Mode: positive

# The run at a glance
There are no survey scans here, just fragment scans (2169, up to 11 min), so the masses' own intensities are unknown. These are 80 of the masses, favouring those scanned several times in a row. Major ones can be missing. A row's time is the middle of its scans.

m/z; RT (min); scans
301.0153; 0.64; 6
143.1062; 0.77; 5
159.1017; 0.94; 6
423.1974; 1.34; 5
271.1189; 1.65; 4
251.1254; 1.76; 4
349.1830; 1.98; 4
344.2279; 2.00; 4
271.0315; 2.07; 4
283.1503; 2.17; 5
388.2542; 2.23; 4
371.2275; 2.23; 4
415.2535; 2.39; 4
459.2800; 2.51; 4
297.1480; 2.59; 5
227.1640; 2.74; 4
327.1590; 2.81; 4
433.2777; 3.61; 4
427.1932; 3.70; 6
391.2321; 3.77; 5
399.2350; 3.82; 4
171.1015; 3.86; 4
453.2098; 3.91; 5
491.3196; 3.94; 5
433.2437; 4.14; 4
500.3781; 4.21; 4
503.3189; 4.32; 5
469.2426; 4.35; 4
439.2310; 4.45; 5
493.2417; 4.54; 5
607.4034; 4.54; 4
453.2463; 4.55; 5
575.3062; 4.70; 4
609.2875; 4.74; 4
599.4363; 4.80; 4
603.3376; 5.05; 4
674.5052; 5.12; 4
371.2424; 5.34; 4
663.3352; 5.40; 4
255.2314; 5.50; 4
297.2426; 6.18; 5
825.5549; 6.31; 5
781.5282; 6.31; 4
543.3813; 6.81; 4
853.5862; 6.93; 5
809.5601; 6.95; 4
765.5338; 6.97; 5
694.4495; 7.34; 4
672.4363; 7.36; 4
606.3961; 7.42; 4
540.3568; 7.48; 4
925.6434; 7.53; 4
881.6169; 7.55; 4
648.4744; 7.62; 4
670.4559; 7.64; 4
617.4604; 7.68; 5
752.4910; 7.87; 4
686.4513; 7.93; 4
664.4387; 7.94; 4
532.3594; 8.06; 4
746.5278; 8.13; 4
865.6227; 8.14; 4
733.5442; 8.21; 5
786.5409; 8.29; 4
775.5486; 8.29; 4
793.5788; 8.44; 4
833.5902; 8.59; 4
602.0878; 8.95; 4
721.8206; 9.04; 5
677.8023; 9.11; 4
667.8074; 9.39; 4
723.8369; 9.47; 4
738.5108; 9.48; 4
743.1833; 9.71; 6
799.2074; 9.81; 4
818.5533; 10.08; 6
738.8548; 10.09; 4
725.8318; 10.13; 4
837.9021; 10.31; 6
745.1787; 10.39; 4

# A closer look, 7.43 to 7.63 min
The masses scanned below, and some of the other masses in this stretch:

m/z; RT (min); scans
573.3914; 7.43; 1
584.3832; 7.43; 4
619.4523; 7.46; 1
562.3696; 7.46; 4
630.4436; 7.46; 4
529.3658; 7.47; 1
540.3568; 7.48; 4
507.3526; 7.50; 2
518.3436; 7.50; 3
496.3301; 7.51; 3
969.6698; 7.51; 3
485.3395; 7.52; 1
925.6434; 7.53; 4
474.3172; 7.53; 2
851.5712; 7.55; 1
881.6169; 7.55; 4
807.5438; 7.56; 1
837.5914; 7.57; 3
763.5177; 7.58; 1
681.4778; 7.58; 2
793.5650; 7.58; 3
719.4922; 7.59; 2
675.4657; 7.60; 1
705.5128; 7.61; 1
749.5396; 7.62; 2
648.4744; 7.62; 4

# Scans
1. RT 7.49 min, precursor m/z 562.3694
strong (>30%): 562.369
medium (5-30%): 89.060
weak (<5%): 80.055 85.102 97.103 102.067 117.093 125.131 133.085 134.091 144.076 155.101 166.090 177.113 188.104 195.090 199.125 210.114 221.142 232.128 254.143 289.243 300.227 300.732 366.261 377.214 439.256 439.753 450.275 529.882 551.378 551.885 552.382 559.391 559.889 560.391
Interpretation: Small ions: 144.076 C5H10N3O2+, 89.060 C4H9O2+.

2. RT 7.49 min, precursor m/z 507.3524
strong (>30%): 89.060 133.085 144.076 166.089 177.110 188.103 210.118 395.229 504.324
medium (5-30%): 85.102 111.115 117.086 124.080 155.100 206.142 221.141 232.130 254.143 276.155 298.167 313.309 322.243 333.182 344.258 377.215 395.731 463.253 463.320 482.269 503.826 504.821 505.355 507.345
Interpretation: Small ions: 144.076 C5H10N3O2+, 89.060 C4H9O2+, 85.102 C6H13+.

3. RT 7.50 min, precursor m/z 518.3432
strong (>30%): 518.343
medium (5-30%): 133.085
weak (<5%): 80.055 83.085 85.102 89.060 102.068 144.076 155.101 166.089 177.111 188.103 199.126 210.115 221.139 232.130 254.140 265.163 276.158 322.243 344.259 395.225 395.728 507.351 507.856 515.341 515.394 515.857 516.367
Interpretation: Small ions: 89.060 C4H9O2+, 85.102 C6H13+.

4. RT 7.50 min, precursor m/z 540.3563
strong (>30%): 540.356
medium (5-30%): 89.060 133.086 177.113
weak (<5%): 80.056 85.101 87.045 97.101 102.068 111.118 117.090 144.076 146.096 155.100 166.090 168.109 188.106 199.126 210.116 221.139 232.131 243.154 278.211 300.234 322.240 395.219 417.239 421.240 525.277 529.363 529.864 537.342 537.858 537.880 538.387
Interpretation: Small ions: 146.096 C10H12N+, 144.076 C5H10N3O2+, 97.101 C7H13+, 89.060 C4H9O2+, 85.101 C6H13+.

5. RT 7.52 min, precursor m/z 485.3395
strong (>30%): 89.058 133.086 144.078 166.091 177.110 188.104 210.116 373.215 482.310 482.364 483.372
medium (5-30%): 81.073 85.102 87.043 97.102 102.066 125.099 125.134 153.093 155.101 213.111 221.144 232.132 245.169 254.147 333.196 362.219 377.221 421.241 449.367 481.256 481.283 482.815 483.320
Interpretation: Small ions: 133.086 C6H13O3+, 102.066 C3H8N3O+, 97.102 C7H13+.

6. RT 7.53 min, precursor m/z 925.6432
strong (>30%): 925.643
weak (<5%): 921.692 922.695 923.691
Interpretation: Best ion formula, uncertain: C46H94NaO16+. This ion alone may not settle the call.

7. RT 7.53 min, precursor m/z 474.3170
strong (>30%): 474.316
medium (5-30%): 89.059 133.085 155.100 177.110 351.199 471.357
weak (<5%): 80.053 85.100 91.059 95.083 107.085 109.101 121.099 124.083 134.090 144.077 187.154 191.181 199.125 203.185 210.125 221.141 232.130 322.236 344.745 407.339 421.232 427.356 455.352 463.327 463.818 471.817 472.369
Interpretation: Small ions: 109.101 C8H13+, 107.085 C8H11+, 89.059 C4H9O2+.

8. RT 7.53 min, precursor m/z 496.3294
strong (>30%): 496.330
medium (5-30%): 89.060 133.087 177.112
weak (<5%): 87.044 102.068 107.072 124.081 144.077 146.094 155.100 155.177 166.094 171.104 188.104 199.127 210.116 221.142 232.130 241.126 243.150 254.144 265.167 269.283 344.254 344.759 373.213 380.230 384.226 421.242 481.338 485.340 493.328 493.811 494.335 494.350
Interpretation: Small ions: 89.060 C4H9O2+, 87.044 C4H7O2+.

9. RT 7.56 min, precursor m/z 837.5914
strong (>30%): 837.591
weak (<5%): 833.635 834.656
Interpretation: Best ion formula, uncertain: C42H86NaO14+. This ion alone may not settle the call.

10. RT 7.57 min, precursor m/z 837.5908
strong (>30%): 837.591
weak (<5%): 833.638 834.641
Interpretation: Best ion formula, uncertain: C42H86NaO14+. This ion alone may not settle the call.

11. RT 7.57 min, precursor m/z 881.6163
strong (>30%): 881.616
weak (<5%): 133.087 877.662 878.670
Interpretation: Ion formula C44H90NaO15+; adduct and structure open. This ion alone may not settle the call.

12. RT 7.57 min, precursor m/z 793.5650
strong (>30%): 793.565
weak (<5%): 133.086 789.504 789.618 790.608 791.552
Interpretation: Best ion formula, uncertain: C40H82NaO13+. This ion alone may not settle the call.

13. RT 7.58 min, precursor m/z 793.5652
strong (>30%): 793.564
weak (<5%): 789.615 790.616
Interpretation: Best ion formula, uncertain: C40H82NaO13+. This ion alone may not settle the call.

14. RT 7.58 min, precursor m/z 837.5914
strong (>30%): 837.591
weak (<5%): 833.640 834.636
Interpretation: Best ion formula, uncertain: C42H86NaO14+. This ion alone may not settle the call.

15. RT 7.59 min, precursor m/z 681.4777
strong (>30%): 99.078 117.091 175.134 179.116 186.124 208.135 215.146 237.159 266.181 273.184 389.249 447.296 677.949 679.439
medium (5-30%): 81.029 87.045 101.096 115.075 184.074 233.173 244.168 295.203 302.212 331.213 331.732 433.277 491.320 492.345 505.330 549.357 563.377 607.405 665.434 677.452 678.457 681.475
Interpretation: Small ions: 117.091 C6H13O2+, 115.075 C6H11O2+, 101.096 C6H13O+.

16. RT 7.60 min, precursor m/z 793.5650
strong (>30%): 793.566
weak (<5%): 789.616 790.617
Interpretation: Best ion formula, uncertain: C40H82NaO13+. This ion alone may not settle the call.

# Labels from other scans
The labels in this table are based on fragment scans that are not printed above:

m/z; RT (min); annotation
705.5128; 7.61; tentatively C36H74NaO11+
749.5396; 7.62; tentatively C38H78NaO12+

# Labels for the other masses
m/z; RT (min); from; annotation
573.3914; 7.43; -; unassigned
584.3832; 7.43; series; likely an ethoxylated polymer, one of a series 44.026 Da apart in neutral mass
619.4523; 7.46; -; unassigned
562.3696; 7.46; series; likely an ethoxylated polymer, one of a series 44.026 Da apart in neutral mass
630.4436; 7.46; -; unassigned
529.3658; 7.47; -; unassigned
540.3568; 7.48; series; likely an ethoxylated polymer, one of a series 44.026 Da apart in neutral mass
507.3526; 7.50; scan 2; unassigned
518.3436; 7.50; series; likely an ethoxylated polymer, one of a series 44.026 Da apart in neutral mass
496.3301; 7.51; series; likely an ethoxylated polymer, one of a series 44.026 Da apart in neutral mass
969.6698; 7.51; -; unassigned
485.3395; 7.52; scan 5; unassigned
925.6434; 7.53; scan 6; tentatively C46H94NaO16+
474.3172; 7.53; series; likely an ethoxylated polymer, one of a series 44.026 Da apart in neutral mass
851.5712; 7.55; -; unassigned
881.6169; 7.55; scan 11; probably C44H90NaO15+
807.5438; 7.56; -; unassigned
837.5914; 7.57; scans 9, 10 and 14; tentatively C42H86NaO14+
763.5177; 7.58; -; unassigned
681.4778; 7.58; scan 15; unassigned
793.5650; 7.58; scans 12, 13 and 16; tentatively C40H82NaO13+
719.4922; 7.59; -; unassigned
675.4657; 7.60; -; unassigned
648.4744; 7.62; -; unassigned